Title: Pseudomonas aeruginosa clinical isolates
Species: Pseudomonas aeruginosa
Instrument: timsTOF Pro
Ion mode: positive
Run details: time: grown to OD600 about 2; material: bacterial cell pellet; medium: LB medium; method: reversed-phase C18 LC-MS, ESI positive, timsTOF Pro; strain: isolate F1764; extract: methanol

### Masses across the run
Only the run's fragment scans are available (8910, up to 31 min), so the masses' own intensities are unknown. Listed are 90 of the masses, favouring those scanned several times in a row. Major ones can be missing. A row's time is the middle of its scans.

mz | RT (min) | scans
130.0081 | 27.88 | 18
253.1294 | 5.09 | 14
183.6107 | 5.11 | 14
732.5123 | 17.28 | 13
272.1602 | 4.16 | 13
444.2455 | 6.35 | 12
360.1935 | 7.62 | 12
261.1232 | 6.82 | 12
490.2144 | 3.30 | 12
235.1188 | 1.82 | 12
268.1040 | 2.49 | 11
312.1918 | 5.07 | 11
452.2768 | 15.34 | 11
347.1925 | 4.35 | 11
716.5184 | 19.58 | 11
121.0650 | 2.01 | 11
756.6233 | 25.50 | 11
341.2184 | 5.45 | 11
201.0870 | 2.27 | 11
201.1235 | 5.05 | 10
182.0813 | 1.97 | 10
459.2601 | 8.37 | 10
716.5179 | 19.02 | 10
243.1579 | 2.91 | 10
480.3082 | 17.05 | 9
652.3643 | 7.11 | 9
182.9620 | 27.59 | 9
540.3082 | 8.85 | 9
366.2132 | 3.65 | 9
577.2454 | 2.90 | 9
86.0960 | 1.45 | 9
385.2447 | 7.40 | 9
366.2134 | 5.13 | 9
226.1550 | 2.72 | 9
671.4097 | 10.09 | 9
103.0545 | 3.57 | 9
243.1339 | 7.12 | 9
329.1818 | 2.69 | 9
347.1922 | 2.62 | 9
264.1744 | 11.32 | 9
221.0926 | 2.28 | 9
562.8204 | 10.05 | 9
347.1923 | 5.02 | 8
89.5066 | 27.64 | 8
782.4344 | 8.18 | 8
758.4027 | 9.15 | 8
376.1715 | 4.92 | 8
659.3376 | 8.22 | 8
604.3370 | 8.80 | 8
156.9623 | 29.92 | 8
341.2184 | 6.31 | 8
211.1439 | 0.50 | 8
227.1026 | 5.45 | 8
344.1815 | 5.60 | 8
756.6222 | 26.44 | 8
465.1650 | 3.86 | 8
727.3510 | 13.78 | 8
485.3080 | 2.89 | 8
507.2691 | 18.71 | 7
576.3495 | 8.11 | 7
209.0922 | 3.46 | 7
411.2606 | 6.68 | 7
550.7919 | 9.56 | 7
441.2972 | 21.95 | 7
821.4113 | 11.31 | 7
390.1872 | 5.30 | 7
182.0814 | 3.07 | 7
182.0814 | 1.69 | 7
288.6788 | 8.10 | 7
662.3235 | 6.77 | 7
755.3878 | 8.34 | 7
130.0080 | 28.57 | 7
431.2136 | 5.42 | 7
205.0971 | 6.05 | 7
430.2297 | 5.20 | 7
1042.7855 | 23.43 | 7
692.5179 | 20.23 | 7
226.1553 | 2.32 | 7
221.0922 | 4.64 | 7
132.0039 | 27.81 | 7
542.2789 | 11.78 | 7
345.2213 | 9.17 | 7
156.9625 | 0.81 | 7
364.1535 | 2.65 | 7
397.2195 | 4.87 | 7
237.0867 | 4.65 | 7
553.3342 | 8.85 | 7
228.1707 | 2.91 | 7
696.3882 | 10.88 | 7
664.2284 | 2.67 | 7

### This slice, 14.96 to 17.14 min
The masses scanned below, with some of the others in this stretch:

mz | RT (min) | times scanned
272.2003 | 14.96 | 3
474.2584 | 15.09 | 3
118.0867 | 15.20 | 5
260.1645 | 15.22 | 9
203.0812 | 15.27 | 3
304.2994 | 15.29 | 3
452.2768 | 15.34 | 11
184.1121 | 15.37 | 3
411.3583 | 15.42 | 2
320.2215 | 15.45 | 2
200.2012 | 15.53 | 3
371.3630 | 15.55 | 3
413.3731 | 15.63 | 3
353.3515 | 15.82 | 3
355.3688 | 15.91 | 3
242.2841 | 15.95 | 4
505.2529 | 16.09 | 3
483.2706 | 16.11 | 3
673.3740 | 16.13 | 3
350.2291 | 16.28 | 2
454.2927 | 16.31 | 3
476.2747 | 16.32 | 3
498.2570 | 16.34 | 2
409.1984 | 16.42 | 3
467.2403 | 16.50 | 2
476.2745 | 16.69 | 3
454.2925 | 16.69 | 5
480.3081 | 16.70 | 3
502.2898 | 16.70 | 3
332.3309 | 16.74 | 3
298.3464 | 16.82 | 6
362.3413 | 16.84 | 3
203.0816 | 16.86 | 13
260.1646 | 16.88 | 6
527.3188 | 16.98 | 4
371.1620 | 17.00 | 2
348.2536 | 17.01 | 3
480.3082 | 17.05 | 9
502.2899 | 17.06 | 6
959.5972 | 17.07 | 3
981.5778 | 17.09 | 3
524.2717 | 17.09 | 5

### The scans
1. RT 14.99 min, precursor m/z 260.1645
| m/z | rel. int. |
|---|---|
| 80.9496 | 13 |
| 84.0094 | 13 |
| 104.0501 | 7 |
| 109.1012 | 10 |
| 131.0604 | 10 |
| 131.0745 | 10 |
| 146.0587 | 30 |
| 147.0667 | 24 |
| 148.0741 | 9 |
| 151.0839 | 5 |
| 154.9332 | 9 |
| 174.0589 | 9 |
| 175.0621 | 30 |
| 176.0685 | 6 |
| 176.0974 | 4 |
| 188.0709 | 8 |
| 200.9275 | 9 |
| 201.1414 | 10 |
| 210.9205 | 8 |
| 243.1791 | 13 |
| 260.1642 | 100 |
The ion is C16H22NO2+.

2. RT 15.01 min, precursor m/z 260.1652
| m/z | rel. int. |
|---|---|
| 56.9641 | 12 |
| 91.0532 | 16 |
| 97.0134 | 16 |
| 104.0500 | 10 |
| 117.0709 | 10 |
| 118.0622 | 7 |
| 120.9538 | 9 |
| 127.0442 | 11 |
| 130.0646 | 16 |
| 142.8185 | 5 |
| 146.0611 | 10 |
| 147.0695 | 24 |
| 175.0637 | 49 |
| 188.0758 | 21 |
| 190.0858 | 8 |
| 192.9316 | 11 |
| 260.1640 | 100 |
Tentatively 2-heptyl-3-hydroxy-4(1H)-Quinolone, CCCCCCCc1nc2ccccc2c(O)c1O (C16H21NO2, [M+H]+).

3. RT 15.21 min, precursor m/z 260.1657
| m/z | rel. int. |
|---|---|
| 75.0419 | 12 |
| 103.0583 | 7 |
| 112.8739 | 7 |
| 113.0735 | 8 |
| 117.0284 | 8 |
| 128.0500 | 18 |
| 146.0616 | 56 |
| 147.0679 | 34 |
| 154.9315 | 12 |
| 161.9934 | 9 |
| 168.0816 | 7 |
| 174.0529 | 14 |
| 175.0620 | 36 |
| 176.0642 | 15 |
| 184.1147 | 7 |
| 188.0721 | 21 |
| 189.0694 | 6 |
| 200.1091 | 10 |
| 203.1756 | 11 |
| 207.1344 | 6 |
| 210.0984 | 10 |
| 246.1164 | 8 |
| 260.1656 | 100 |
Ion C16H22NO2+, likely [M+H]+ of C16H21NO2; structure open.

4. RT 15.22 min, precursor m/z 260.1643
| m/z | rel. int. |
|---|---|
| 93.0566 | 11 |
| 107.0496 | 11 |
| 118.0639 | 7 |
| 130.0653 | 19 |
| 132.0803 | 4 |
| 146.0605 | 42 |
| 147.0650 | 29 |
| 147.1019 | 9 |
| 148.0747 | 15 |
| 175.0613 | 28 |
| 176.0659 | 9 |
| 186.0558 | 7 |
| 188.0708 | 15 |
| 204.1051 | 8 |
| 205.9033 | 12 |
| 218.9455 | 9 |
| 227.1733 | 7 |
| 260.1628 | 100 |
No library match. Formula: undetermined. Fragments with one fitting formula: 132.0803 C9H10N+, 130.0653 C9H8N+, 107.0496 C7H7O+. Commonly read as 130.0653 (indole methylene), though other structures fit.

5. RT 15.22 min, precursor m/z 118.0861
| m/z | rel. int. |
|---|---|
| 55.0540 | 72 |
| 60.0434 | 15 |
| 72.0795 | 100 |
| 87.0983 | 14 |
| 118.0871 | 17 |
The ion is C5H12NO2+.

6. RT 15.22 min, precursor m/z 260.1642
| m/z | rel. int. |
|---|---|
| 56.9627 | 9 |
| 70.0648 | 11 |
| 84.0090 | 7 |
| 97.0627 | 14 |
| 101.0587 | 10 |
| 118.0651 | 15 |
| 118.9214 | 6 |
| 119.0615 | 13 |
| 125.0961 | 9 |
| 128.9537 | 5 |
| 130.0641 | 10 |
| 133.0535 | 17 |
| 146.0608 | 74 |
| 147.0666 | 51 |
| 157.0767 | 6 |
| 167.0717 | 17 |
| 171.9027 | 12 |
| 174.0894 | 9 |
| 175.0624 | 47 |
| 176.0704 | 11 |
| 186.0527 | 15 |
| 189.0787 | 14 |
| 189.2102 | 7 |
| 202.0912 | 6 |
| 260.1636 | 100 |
Tentatively 2-heptyl-3-hydroxy-4(1H)-Quinolone, CCCCCCCc1nc2ccccc2c(O)c1O (C16H21NO2, [M+H]+). Confidence 0.56.
Structure candidates for C16H21NO2 [M+H]+, most likely first:
- 2-heptyl-3-hydroxy-4(1H)-Quinolone, CCCCCCCc1nc2ccccc2c(O)c1O, p=0.56
- not listed, p=0.44
Peaks:
- m/z 70.0648 C4H8N+
- m/z 84.0090 C3H2NO2+
- m/z 118.0651 C8H8N+
- m/z 125.0961 C8H13O+
- m/z 146.0608 C9H8NO+
- m/z 175.0624 C10H9NO2+•
- m/z 176.0704 C10H10NO2+ (C6H12 lost)
- m/z 189.0787 C11H11NO2+•
- m/z 260.1636 precursor

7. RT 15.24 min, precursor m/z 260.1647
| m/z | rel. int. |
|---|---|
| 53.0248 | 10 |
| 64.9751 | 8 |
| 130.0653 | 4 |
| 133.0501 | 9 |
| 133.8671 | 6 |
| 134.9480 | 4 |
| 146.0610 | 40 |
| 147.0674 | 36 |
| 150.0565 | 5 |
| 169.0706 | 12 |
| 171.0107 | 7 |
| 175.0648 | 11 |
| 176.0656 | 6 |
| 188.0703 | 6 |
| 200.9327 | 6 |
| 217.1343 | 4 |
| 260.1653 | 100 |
The ion is C16H22NO2+. A better scan would help confirm this.

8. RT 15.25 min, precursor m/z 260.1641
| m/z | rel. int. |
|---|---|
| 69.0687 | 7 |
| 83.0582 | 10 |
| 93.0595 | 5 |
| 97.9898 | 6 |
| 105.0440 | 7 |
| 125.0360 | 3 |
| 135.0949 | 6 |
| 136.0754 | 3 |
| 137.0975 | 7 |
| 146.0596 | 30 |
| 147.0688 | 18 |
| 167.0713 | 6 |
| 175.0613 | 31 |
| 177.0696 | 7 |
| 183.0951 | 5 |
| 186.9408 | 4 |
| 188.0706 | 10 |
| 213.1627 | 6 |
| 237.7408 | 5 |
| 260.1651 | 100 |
The ion is C16H22NO2+.

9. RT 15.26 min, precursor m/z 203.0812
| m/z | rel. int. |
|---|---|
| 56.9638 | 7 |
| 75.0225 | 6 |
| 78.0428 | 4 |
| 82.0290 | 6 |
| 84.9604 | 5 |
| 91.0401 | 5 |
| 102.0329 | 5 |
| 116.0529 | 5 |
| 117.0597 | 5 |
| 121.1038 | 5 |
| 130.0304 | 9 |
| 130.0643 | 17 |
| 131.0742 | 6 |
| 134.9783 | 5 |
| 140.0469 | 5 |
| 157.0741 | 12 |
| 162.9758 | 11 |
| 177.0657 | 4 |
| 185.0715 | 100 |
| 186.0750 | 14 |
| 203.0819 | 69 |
Tentatively Vasicinone, O=c1c2ccccc2nc2n1CCC2O (C11H10N2O2, [M+H]+). Confidence 0.61. Likely class: Diazanaphthalenes.
Structure candidates for C11H10N2O2 [M+H]+, most likely first:
- Vasicinone, O=c1c2ccccc2nc2n1CCC2O, p=0.61
- not listed, p=0.39
Peaks:
- m/z 82.0290 C4H4NO+
- m/z 102.0329 C7H4N+
- m/z 130.0643 C9H8N+ (C2H3NO2 lost)
- m/z 177.0657 C9H9N2O2+ (C2H2 lost)
- m/z 185.0715 C11H9N2O+ (H2O lost)
- m/z 203.0819 precursor

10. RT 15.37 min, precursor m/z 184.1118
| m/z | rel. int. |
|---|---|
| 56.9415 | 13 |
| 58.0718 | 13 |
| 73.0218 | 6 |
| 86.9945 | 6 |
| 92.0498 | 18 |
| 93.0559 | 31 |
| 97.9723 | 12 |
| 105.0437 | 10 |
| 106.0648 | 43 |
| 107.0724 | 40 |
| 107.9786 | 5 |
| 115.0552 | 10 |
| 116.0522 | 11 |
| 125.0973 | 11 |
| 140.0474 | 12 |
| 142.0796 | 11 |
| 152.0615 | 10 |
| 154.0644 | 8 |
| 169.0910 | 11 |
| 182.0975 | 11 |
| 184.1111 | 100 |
Tentatively 3-Methyl-N-phenylaniline, Cc1cccc(Nc2ccccc2)c1 (C13H13N, [M+H]+).

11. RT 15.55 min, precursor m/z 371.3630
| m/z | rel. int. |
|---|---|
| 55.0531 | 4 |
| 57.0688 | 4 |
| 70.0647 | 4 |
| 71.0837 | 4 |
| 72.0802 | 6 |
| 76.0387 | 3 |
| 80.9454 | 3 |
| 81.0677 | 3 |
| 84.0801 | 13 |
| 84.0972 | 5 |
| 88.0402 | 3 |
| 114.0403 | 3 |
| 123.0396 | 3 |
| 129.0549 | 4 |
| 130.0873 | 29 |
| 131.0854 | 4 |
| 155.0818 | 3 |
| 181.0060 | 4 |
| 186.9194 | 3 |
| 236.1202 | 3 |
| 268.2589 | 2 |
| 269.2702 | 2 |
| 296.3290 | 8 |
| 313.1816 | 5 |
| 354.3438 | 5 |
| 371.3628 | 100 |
Ion formula probably C22H47N2O2+. A better scan would help confirm this.

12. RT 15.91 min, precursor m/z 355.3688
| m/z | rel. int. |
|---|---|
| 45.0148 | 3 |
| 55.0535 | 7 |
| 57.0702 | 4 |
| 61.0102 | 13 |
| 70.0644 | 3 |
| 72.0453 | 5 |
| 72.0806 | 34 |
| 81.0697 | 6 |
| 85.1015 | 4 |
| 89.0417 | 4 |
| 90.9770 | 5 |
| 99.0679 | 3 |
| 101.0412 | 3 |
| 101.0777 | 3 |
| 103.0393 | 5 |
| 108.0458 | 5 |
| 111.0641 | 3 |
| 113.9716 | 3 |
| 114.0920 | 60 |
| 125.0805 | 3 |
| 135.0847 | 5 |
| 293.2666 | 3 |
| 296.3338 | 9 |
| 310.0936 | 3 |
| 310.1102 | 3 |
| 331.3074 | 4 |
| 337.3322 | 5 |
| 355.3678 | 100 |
Ion C22H47N2O+, likely [M+H]+ of C22H46N2O; structure open. Confidence 0.83. Likely class: Carboximidic acids and derivatives.
Structure candidates for C22H46N2O [M+H]+, most likely first:
- CCCCCCCCCCCCCCCCNCCCCNC(C)=O, p=0.18
- not listed, p=0.82
Peaks:
- m/z 55.0535 C4H7+
- m/z 57.0702 C4H9+
- m/z 70.0644 C4H8N+
- m/z 72.0453 C3H6NO+
- m/z 72.0806 C4H10N+
- m/z 81.0697 C6H9+
- m/z 85.1015 C6H13+
- m/z 114.0920 C6H12NO+
- m/z 355.3678 precursor

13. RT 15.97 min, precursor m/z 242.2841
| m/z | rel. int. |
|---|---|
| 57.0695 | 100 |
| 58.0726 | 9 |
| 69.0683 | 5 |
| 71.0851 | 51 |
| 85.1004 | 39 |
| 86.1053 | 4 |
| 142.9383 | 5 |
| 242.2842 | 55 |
The ion is C16H36N+. Confidence 0.98. Likely class: Organonitrogen compounds. A better scan would help confirm this.
Peaks:
- m/z 57.0695 C4H9+
- m/z 71.0851 C5H11+
- m/z 85.1004 C6H13+
- m/z 242.2842 precursor

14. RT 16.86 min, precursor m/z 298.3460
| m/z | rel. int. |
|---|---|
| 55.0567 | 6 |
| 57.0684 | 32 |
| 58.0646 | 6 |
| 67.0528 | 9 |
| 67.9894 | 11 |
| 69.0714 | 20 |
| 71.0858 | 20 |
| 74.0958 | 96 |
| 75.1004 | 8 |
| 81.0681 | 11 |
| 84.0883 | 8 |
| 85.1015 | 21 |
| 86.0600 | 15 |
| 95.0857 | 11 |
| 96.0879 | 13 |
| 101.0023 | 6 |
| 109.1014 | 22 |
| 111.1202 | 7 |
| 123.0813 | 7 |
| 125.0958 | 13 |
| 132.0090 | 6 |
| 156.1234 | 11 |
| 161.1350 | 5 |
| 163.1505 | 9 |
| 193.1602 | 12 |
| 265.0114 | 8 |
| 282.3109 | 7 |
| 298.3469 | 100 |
The ion is C20H44N+.

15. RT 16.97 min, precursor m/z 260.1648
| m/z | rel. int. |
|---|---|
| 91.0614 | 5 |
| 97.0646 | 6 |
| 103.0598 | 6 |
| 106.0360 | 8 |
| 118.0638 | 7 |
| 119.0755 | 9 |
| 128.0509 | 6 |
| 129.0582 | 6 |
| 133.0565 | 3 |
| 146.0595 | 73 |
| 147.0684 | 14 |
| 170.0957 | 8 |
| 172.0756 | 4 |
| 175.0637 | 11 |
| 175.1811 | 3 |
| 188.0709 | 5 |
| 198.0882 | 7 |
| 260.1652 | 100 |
Tentatively 2-heptyl-3-hydroxy-4(1H)-Quinolone, CCCCCCCc1nc2ccccc2c(O)c1O (C16H21NO2, [M+H]+). Confidence 0.66. Likely class: Quinolines and derivatives.
Structure candidates for C16H21NO2 [M+H]+, most likely first:
- 2-heptyl-3-hydroxy-4(1H)-Quinolone, CCCCCCCc1nc2ccccc2c(O)c1O, p=0.66
- not listed, p=0.34
Peaks:
- m/z 97.0646 C6H9O+
- m/z 146.0595 C9H8NO+
- m/z 147.0684 C9H9NO+•
- m/z 170.0957 C12H12N+ (C4H10O2 lost)
- m/z 172.0756 C11H10NO+ (C5H12O lost)
- m/z 175.0637 C10H9NO2+•
- m/z 188.0709 C11H10NO2+ (C5H12 lost)
- m/z 260.1652 precursor

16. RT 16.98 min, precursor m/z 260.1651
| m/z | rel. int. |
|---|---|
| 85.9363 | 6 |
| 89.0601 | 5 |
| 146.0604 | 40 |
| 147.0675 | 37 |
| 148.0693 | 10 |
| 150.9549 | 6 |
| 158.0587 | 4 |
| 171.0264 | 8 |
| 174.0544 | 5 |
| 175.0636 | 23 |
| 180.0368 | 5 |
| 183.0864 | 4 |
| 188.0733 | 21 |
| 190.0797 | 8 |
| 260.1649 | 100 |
Tentatively 2-heptyl-3-hydroxy-4(1H)-Quinolone, CCCCCCCc1nc2ccccc2c(O)c1O (C16H21NO2, [M+H]+). A better scan would help confirm this. Confidence 0.66.
Structure candidates for C16H21NO2 [M+H]+, most likely first:
- 2-heptyl-3-hydroxy-4(1H)-Quinolone, CCCCCCCc1nc2ccccc2c(O)c1O, p=0.66
- not listed, p=0.34
Peaks:
- m/z 146.0604 C9H8NO+
- m/z 147.0675 C9H9NO+•
- m/z 174.0544 C10H8NO2+ (C6H14 lost)
- m/z 175.0636 C10H9NO2+•
- m/z 260.1649 precursor

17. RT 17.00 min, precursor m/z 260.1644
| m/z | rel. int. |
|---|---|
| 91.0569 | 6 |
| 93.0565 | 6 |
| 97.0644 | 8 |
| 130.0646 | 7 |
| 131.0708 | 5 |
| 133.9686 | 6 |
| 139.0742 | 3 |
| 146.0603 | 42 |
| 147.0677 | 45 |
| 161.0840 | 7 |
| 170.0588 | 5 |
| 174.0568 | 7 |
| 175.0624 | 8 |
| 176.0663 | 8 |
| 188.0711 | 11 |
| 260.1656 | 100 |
Tentatively 2-heptyl-3-hydroxy-4(1H)-Quinolone, CCCCCCCc1nc2ccccc2c(O)c1O (C16H21NO2, [M+H]+). Confidence 0.68. Likely class: Quinolines and derivatives.
Structure candidates for C16H21NO2 [M+H]+, most likely first:
- 2-heptyl-3-hydroxy-4(1H)-Quinolone, CCCCCCCc1nc2ccccc2c(O)c1O, p=0.68
- not listed, p=0.32
Peaks:
- m/z 93.0565 C6H7N+•
- m/z 97.0644 C6H9O+
- m/z 130.0646 C9H8N+
- m/z 146.0603 C9H8NO+
- m/z 147.0677 C9H9NO+•
- m/z 161.0840 C10H11NO+•
- m/z 175.0624 C10H9NO2+•
- m/z 188.0711 C11H10NO2+ (C5H12 lost)
- m/z 260.1656 precursor

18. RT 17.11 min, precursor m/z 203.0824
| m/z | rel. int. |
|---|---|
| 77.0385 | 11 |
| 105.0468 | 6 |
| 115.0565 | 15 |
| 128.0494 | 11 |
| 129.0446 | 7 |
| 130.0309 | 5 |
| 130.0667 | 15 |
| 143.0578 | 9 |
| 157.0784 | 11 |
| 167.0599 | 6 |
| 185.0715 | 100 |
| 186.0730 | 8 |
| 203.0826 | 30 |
Likely Vasicinone, O=c1c2ccccc2nc2n1CCC2O (C11H10N2O2, [M+H]+). A better scan would help confirm this. Confidence 0.80.
Structure candidates for C11H10N2O2 [M+H]+, most likely first:
- Vasicinone, O=c1c2ccccc2nc2n1CCC2O, p=0.80
- not listed, p=0.20
Peaks:
- m/z 77.0385 C6H5+ phenyl
- m/z 128.0494 C9H6N+ (C2H5NO2 lost)
- m/z 129.0446 C8H5N2+ (C3H6O2 lost)
- m/z 167.0599 C11H7N2+ (2 H2O lost)
- m/z 185.0715 C11H9N2O+ (H2O lost)
- m/z 203.0826 precursor

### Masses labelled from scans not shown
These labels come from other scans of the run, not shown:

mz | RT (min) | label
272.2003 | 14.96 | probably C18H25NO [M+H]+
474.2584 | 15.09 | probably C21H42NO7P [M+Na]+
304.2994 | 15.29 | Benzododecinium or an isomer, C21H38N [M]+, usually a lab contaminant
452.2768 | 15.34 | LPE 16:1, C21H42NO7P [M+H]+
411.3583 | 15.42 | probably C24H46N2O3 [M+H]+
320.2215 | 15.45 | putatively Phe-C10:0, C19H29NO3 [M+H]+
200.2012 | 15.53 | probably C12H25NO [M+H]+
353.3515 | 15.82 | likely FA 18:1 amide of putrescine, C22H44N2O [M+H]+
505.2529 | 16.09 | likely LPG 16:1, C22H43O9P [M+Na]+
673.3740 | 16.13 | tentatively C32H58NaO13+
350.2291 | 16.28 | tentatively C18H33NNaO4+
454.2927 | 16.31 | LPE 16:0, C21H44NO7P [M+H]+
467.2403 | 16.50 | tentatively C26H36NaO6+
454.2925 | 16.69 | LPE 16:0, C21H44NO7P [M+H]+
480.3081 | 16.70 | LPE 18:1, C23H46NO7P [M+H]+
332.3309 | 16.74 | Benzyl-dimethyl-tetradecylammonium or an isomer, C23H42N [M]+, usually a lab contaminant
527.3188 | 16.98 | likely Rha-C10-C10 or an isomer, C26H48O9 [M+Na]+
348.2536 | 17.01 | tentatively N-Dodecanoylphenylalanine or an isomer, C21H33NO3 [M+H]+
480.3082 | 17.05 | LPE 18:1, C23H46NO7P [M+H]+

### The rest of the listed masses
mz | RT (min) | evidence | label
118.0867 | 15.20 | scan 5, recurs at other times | probably C5H12NO2+ (perhaps background, or a peak's tail)
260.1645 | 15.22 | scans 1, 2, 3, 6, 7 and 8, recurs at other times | tentatively 2-heptyl-3-hydroxy-4(1H)-Quinolone, C16H21NO2 [M+H]+ (perhaps background, or a peak's tail)
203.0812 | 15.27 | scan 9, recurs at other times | tentatively Vasicinone, C11H10N2O2 [M+H]+ (perhaps background, or a peak's tail)
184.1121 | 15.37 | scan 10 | tentatively 3-Methyl-N-phenylaniline, C13H13N [M+H]+
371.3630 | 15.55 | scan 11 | tentatively C22H47N2O2+
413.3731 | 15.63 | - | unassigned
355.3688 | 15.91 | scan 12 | probably C22H46N2O [M+H]+
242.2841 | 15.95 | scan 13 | probably C16H36N+
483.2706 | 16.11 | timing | probably [M+H]+ of the molecule that gives 505.2529 (likely LPG 16:1)
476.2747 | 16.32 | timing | probably [M+Na]+ of the molecule that gives 454.2927 (LPE 16:0)
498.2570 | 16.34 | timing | probably [M+2Na-H]+ of the molecule that gives 454.2927 (LPE 16:0)
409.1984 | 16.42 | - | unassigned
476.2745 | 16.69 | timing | probably [M+Na]+ of the molecule that gives 454.2925 (LPE 16:0)
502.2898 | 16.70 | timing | probably [M+Na]+ of the molecule that gives 480.3081 (LPE 18:1)
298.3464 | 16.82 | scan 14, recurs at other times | probably C20H44N+ (perhaps background, or a peak's tail)
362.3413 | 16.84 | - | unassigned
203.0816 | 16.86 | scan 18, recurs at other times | likely Vasicinone, C11H10N2O2 [M+H]+ (perhaps background, or a peak's tail)
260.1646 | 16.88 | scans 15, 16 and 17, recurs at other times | tentatively 2-heptyl-3-hydroxy-4(1H)-Quinolone, C16H21NO2 [M+H]+ (perhaps background, or a peak's tail)
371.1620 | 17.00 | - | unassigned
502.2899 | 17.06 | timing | probably [M+Na]+ of the molecule that gives 480.3082 (LPE 18:1)
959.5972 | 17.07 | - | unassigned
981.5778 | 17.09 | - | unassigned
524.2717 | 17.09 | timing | probably [M+2Na-H]+ of the molecule that gives 480.3082 (LPE 18:1)

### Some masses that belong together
- At 16.09 min, 2 masses probably come from one molecule, likely LPG 16:1 (C22H43O9P): 505.2529 [M+Na]+ and 483.2706 [M+H]+.
- At 16.31 min, 3 masses probably come from one molecule, LPE 16:0 (C21H44NO7P): 454.2927 [M+H]+, 476.2747 [M+Na]+ and 498.2570 [M+2Na-H]+.
- At 16.69 min, 2 masses probably come from one molecule, LPE 16:0 (C21H44NO7P): 454.2925 [M+H]+ and 476.2745 [M+Na]+.
- At 16.70 min, 2 masses probably come from one molecule, LPE 18:1 (C23H46NO7P): 480.3081 [M+H]+ and 502.2898 [M+Na]+.
- At 17.05 min, 3 masses probably come from one molecule, LPE 18:1 (C23H46NO7P): 480.3082 [M+H]+, 502.2899 [M+Na]+ and 524.2717 [M+2Na-H]+.